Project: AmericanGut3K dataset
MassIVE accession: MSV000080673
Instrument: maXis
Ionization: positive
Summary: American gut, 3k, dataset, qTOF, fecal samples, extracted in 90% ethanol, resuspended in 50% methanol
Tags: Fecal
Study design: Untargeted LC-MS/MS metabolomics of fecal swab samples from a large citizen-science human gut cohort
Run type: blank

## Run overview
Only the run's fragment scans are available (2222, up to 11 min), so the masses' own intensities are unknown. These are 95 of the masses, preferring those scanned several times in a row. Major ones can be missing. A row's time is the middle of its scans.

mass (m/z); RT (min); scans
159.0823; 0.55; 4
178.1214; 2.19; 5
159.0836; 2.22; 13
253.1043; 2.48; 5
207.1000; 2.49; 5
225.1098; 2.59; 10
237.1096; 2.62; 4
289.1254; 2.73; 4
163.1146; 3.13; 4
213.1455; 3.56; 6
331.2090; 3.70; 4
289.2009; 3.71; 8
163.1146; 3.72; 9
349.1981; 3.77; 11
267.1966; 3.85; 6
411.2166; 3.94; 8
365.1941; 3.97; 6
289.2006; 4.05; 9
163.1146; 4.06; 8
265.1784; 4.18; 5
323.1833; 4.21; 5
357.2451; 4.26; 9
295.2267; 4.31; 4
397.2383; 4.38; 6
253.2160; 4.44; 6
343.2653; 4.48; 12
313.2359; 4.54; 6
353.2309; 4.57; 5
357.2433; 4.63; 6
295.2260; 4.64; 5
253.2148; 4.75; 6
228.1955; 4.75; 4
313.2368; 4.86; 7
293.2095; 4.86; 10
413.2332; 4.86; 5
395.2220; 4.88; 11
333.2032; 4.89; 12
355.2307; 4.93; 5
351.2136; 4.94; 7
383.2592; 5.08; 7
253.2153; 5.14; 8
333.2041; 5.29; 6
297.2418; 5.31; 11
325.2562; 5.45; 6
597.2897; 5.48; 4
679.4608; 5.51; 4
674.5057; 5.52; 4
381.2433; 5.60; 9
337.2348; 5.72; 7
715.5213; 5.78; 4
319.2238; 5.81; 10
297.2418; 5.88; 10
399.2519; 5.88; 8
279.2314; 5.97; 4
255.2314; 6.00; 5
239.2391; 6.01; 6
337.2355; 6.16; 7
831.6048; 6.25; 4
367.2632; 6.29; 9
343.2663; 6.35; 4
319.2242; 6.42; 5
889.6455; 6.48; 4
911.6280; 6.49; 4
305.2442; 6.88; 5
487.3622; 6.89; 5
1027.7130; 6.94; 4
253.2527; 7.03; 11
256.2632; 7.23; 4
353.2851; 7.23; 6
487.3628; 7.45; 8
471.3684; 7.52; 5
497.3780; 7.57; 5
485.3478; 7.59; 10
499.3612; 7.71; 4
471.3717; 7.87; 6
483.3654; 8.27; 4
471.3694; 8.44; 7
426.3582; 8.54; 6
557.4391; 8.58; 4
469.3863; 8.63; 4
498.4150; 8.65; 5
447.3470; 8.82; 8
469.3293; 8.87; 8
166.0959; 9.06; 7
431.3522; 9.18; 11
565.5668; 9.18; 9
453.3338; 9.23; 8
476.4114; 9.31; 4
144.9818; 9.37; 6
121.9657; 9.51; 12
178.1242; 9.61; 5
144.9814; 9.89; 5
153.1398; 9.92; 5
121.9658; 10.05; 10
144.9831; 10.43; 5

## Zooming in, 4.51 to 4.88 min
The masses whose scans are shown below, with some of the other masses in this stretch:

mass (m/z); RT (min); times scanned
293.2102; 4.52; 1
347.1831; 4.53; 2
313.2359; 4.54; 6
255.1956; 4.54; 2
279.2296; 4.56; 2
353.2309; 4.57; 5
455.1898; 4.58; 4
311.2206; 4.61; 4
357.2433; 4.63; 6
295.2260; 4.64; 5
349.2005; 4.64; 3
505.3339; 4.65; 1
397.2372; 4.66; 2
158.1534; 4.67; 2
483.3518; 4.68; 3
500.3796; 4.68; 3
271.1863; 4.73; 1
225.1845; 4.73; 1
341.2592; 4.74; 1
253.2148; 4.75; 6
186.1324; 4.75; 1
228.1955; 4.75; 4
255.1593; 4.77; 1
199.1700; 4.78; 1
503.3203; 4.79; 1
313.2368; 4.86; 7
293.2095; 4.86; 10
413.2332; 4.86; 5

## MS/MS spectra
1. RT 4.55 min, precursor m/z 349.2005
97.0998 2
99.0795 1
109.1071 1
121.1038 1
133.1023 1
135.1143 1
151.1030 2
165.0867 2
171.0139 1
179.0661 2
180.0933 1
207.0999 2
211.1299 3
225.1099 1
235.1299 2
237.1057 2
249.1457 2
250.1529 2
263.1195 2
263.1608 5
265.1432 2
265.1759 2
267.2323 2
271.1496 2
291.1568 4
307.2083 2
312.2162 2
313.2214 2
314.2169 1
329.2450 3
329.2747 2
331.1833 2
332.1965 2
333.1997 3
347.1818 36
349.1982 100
Ion formula probably C20H29O5+. This scan alone may not settle the call.

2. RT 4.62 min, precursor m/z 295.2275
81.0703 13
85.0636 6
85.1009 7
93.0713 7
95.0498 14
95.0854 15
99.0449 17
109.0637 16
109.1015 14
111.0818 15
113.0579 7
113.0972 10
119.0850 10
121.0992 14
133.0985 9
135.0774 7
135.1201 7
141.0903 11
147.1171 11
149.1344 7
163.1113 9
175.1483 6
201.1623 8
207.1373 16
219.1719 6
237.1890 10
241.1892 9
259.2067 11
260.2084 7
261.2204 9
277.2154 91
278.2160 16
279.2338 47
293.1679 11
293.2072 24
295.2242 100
Ion formula C18H31O3+; adduct and structure open.
Assigned peaks: 295.2242 = C18H31O3+ precursor; 277.2154 = C18H29O2+; 259.2067 = C18H27O+; 207.1373 = C13H19O2+; 201.1623 = C15H21+; 175.1483 = C13H19+; 163.1113 = C11H15O+; 147.1171 = C11H15+; 141.0903 = C8H13O2+; 119.0850 = C9H11+; 109.1015 = C8H13+; 109.0637 = C7H9O+; 95.0854 = C7H11+; 95.0498 = C6H7O+; 85.1009 = C6H13+; 85.0636 = C5H9O+; 81.0703 = C6H9+

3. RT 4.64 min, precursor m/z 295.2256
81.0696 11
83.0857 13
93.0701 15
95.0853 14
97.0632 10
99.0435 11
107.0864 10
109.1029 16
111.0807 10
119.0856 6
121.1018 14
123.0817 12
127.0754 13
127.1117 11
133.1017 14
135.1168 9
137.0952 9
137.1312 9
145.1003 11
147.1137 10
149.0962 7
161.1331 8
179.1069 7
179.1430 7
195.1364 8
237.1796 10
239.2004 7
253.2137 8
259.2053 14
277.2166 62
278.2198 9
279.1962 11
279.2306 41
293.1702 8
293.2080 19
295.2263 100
Ion formula C18H31O3+; adduct and structure open.
Assigned peaks: 295.2263 = C18H31O3+ precursor; 279.1962 = C17H27O3+; 277.2166 = C18H29O2+; 259.2053 = C18H27O+; 239.2004 = C15H27O2+; 195.1364 = C12H19O2+; 179.1430 = C12H19O+; 179.1069 = C11H15O2+; 161.1331 = C12H17+; 149.0962 = C10H13O+; 145.1003 = C11H13+; 137.1312 = C10H17+; 137.0952 = C9H13O+; 135.1168 = C10H15+; 133.1017 = C10H13+; 127.1117 = C8H15O+; 127.0754 = C7H11O2+; 121.1018 = C9H13+; 119.0856 = C9H11+; 111.0807 = C7H11O+; 99.0435 = C5H7O2+; 95.0853 = C7H11+; 93.0701 = C7H9+; 83.0857 = C6H11+; 81.0696 = C6H9+

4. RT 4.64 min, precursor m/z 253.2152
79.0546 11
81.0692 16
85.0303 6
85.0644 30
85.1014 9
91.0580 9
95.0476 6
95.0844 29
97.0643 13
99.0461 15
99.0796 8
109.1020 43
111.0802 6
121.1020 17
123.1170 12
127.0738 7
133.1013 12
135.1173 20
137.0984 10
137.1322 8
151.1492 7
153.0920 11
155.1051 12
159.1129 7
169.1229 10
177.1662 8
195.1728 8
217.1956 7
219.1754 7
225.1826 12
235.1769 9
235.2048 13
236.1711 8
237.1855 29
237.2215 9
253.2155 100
Ion formula probably C16H29O2+.
Assigned peaks: 253.2155 = C16H29O2+ precursor; 237.1855 = C15H25O2+; 235.2048 = C16H27O+; 217.1956 = C16H25+; 195.1728 = C13H23O+; 169.1229 = C10H17O2+; 137.1322 = C10H17+; 135.1173 = C10H15+; 133.1013 = C10H13+; 123.1170 = C9H15+; 111.0802 = C7H11O+; 109.1020 = C8H13+; 99.0796 = C6H11O+; 97.0643 = C6H9O+; 95.0844 = C7H11+; 85.1014 = C6H13+; 85.0644 = C5H9O+; 81.0692 = C6H9+; 79.0546 = C6H7+

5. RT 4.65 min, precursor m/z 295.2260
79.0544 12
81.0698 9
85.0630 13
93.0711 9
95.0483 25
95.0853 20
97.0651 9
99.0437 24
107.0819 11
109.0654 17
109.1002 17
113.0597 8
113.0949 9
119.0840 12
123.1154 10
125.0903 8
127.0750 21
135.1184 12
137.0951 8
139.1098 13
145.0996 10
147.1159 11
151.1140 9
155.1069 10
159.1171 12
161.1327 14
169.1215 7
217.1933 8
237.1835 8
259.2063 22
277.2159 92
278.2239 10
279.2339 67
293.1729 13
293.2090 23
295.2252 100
Ion formula C18H31O3+; adduct and structure open.
Assigned peaks: 295.2252 = C18H31O3+ precursor; 278.2239 = C18H30O2+•; 277.2159 = C18H29O2+; 259.2063 = C18H27O+; 237.1835 = C15H25O2+; 217.1933 = C16H25+; 169.1215 = C10H17O2+; 161.1327 = C12H17+; 159.1171 = C12H15+; 155.1069 = C9H15O2+; 147.1159 = C11H15+; 137.0951 = C9H13O+; 127.0750 = C7H11O2+; 113.0949 = C7H13O+; 113.0597 = C6H9O2+; 109.1002 = C8H13+; 109.0654 = C7H9O+; 99.0437 = C5H7O2+; 97.0651 = C6H9O+; 95.0853 = C7H11+; 95.0483 = C6H7O+; 81.0698 = C6H9+; 79.0544 = C6H7+

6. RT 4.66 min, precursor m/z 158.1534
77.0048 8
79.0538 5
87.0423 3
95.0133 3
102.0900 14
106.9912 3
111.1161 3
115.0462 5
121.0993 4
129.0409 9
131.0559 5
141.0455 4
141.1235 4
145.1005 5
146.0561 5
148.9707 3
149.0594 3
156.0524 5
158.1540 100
Ion formula probably C9H20NO+.

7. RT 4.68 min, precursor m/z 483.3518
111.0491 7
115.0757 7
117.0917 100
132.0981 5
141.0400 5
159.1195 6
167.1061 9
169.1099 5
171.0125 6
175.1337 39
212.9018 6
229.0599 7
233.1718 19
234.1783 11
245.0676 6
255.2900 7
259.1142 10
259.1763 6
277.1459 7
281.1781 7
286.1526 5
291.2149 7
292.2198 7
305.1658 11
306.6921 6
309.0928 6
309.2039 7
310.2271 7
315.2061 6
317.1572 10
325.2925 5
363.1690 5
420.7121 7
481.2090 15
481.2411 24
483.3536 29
[M+H]+ of C24H50O9, probably PPG (8), CC(O)COC(C)COC(C)COC(C)COC(C)COC(C)COC(C)COC(C)CO.

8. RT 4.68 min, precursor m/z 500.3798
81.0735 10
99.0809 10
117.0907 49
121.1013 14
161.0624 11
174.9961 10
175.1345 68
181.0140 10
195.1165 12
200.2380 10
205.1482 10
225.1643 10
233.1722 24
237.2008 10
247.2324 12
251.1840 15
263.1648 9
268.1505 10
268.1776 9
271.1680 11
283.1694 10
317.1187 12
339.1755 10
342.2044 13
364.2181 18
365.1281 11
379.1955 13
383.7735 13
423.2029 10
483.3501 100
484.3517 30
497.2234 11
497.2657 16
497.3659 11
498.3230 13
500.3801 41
Comes out with scan 7, and the two masses fit one molecule, C24H50O9, as [M+H]+ there and [M+NH4]+ here. So this ion is probably C24H54NO9+.
Assigned peaks: 500.3801 = C24H54NO9+ precursor; 483.3501 = C24H51O9+; 271.1680 = C18H23O2+; 263.1648 = C16H23O3+; 251.1840 = C12H27O5+; 225.1643 = C17H21+; 200.2380 = C13H30N+; 195.1165 = C15H15+; 175.1345 = C12H17N+•; 121.1013 = C9H13+; 117.0907 = C6H13O2+; 99.0809 = C6H11O+

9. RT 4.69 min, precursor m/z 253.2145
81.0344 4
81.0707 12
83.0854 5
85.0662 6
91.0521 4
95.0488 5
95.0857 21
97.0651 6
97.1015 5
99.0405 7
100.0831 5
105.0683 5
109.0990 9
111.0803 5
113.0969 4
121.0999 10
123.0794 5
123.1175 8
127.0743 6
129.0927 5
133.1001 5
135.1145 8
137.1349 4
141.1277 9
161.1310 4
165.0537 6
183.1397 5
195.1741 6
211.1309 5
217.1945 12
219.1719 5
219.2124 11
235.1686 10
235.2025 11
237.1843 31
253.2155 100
Ion formula probably C16H29O2+. This scan alone may not settle the call.
Assigned peaks: 253.2155 = C16H29O2+ precursor; 237.1843 = C15H25O2+; 217.1945 = C16H25+; 195.1741 = C13H23O+; 141.1277 = C9H17O+; 133.1001 = C10H13+; 127.0743 = C7H11O2+; 123.1175 = C9H15+; 123.0794 = C8H11O+; 121.0999 = C9H13+; 111.0803 = C7H11O+; 97.1015 = C7H13+; 97.0651 = C6H9O+; 95.0857 = C7H11+; 95.0488 = C6H7O+; 83.0854 = C6H11+; 81.0707 = C6H9+

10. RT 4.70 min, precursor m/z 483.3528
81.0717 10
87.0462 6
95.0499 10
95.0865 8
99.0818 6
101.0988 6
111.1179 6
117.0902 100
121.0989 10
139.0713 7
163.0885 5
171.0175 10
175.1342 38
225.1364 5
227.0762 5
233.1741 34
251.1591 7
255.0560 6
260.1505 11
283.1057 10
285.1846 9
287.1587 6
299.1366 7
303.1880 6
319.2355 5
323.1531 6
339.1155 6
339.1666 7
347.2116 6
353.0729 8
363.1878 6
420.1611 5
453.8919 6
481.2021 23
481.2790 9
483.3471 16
[M+H]+ of C24H50O9, probably PPG (8), CC(O)COC(C)COC(C)COC(C)COC(C)COC(C)COC(C)COC(C)CO.
Assigned peaks: 483.3471 = C24H51O9+ precursor; 233.1741 = C12H25O4+; 227.0762 = C7H15O8+; 117.0902 = C6H13O2+; 95.0499 = C6H7O+
Ranked candidates for C24H50O9 [M+H]+: PPG (8), CC(O)COC(C)COC(C)COC(C)COC(C)COC(C)COC(C)COC(C)CO, p=0.83; CC(O)COC(C)COC(C)COC(C)COCC(C)OCC(C)OCC(C)OCC(C)O, p=0.06; other, p=0.11

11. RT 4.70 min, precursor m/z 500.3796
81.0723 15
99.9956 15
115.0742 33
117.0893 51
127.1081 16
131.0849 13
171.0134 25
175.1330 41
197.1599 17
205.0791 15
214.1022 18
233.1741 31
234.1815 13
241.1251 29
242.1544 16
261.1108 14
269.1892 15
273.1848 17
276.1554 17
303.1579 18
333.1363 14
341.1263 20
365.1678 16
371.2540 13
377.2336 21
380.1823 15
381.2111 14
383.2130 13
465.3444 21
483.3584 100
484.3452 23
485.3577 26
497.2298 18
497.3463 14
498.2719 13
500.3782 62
Elutes with scan 7, and together they fit one molecule, C24H50O9, as [M+H]+ there and [M+NH4]+ here. So this ion is probably C24H54NO9+.

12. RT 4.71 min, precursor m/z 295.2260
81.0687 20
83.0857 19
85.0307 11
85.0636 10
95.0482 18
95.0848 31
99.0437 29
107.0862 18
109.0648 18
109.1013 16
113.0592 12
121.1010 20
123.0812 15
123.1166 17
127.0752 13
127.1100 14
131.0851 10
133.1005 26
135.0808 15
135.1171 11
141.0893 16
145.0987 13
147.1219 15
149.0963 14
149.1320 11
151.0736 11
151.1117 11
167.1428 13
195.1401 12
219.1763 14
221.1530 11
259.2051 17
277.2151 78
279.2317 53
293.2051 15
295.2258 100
Ion formula C18H31O3+; adduct and structure open.
Assigned peaks: 295.2258 = C18H31O3+ precursor; 277.2151 = C18H29O2+; 259.2051 = C18H27O+; 221.1530 = C14H21O2+; 167.1428 = C11H19O+; 151.1117 = C10H15O+; 149.1320 = C11H17+; 149.0963 = C10H13O+; 135.1171 = C10H15+; 135.0808 = C9H11O+; 133.1005 = C10H13+; 131.0851 = C10H11+; 127.0752 = C7H11O2+; 123.1166 = C9H15+; 123.0812 = C8H11O+; 121.1010 = C9H13+; 113.0592 = C6H9O2+; 109.1013 = C8H13+; 109.0648 = C7H9O+; 107.0862 = C8H11+; 99.0437 = C5H7O2+; 95.0848 = C7H11+; 95.0482 = C6H7O+; 85.0636 = C5H9O+; 83.0857 = C6H11+; 81.0687 = C6H9+

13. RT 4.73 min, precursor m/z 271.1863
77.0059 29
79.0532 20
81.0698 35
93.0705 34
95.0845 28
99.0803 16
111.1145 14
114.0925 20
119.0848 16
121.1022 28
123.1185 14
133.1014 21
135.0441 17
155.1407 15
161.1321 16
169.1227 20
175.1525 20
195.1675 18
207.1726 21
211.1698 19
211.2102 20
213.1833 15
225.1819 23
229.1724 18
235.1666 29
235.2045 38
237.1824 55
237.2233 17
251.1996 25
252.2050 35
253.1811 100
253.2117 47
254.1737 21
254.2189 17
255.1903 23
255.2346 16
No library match. Formula: undetermined. By mass alone: 93.0705 C7H9+.

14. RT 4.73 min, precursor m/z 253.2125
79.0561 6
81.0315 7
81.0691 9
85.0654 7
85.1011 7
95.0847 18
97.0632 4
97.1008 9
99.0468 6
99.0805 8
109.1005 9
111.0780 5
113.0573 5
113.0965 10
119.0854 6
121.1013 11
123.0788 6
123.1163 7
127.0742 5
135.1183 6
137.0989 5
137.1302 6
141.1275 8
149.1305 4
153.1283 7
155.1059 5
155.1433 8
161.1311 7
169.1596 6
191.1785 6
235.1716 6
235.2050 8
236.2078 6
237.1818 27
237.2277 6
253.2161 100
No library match. Formula: undetermined. By mass alone: 85.1011 C6H13+.

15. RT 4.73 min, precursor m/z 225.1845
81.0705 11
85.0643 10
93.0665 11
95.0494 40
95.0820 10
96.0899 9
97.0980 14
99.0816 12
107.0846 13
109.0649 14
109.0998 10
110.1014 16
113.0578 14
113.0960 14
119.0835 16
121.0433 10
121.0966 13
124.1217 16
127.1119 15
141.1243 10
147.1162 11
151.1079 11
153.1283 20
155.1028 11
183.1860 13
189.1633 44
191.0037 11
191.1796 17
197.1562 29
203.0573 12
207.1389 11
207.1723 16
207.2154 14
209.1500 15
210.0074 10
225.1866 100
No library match. Formula: undetermined. Precursor loses 2 H2O to 189.1633. By mass alone: 127.1119 C8H15O+, 109.0649 C7H9O+, 107.0846 C8H11+, 95.0494 C6H7O+, 81.0705 C6H9+.

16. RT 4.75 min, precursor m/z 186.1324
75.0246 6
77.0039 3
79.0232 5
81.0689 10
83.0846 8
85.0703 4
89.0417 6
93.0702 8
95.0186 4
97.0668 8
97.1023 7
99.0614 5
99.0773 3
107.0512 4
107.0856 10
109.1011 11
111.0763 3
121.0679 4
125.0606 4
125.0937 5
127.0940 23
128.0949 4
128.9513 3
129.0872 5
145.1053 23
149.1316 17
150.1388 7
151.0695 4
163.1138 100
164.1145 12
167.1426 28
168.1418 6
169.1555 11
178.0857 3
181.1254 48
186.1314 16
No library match. Formula: undetermined. By mass alone: 109.1011 C8H13+.

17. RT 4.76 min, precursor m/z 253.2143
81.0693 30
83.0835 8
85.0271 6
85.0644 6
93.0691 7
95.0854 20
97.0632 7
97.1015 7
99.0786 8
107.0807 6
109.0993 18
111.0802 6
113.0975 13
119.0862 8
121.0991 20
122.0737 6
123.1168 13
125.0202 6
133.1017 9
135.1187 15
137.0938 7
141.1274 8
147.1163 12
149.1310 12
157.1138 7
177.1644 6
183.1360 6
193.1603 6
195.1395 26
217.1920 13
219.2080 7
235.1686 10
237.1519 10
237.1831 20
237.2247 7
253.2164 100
Ion formula C16H29O2+; adduct and structure open. This scan alone may not settle the call.

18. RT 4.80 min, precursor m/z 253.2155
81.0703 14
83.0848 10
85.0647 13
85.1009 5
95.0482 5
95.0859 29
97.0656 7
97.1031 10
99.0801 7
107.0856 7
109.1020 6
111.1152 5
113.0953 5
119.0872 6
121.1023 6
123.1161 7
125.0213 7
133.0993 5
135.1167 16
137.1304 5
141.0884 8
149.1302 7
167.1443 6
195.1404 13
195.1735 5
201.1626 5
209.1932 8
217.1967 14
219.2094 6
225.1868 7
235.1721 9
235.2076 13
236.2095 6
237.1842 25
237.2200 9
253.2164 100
Ion formula C16H29O2+; adduct and structure open.
Assigned peaks: 253.2164 = C16H29O2+ precursor; 237.1842 = C15H25O2+; 201.1626 = C15H21+; 195.1735 = C13H23O+; 135.1167 = C10H15+; 123.1161 = C9H15+; 113.0953 = C7H13O+; 109.1020 = C8H13+; 107.0856 = C8H11+; 99.0801 = C6H11O+; 97.0656 = C6H9O+; 95.0859 = C7H11+; 95.0482 = C6H7O+; 85.1009 = C6H13+; 85.0647 = C5H9O+; 83.0848 = C6H11+; 81.0703 = C6H9+

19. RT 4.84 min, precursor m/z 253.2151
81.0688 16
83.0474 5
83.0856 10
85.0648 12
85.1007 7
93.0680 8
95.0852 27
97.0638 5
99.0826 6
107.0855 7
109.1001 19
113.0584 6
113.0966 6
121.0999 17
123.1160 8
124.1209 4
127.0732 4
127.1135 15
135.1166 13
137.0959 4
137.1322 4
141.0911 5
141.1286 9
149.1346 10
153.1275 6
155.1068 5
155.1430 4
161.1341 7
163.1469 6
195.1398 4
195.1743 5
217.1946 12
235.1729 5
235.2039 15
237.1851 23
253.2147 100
Ion formula C16H29O2+; adduct and structure open. Class: Fatty Acyls.
Assigned peaks: 253.2147 = C16H29O2+ precursor; 237.1851 = C15H25O2+; 235.2039 = C16H27O+; 217.1946 = C16H25+; 195.1743 = C13H23O+; 163.1469 = C12H19+; 155.1430 = C10H19O+; 155.1068 = C9H15O2+; 153.1275 = C10H17O+; 141.0911 = C8H13O2+; 137.1322 = C10H17+; 137.0959 = C9H13O+; 135.1166 = C10H15+; 123.1160 = C9H15+; 113.0966 = C7H13O+; 109.1001 = C8H13+; 107.0855 = C8H11+; 97.0638 = C6H9O+; 95.0852 = C7H11+; 85.1007 = C6H13+; 85.0648 = C5H9O+; 83.0856 = C6H11+; 81.0688 = C6H9+

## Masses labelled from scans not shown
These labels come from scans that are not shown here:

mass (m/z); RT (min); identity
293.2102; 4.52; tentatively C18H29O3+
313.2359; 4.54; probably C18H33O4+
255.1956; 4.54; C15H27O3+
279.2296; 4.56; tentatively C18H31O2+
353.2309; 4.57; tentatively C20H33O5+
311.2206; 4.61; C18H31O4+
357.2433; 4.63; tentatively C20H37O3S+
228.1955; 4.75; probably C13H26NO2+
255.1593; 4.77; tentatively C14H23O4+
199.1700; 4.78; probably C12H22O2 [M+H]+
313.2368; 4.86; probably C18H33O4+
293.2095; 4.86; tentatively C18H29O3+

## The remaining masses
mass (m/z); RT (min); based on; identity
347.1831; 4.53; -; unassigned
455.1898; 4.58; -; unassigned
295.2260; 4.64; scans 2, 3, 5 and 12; C18H31O3+
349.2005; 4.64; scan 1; tentatively C20H29O5+
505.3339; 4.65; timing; probably [M+Na]+ of the molecule that gives 483.3518 (likely PPG (8)), usually a lab contaminant
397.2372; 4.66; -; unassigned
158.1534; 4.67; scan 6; tentatively C9H20NO+
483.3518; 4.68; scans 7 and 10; likely PPG (8), C24H50O9 [M+H]+, usually a lab contaminant
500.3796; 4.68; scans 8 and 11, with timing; probably [M+NH4]+ of the molecule that gives 483.3518 (likely PPG (8)), usually a lab contaminant
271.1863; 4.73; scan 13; unassigned
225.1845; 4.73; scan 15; unassigned
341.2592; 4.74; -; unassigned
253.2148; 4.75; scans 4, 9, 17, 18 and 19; tentatively C16H29O2+
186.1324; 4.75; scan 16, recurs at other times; unassigned (perhaps background, or a peak's tail)
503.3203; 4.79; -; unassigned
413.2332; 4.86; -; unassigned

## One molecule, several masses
- At 4.68 min, 3 masses probably come from one molecule, likely PPG (8) (C24H50O9), usually a lab contaminant: 483.3518 [M+H]+, 505.3339 [M+Na]+ and 500.3796 [M+NH4]+.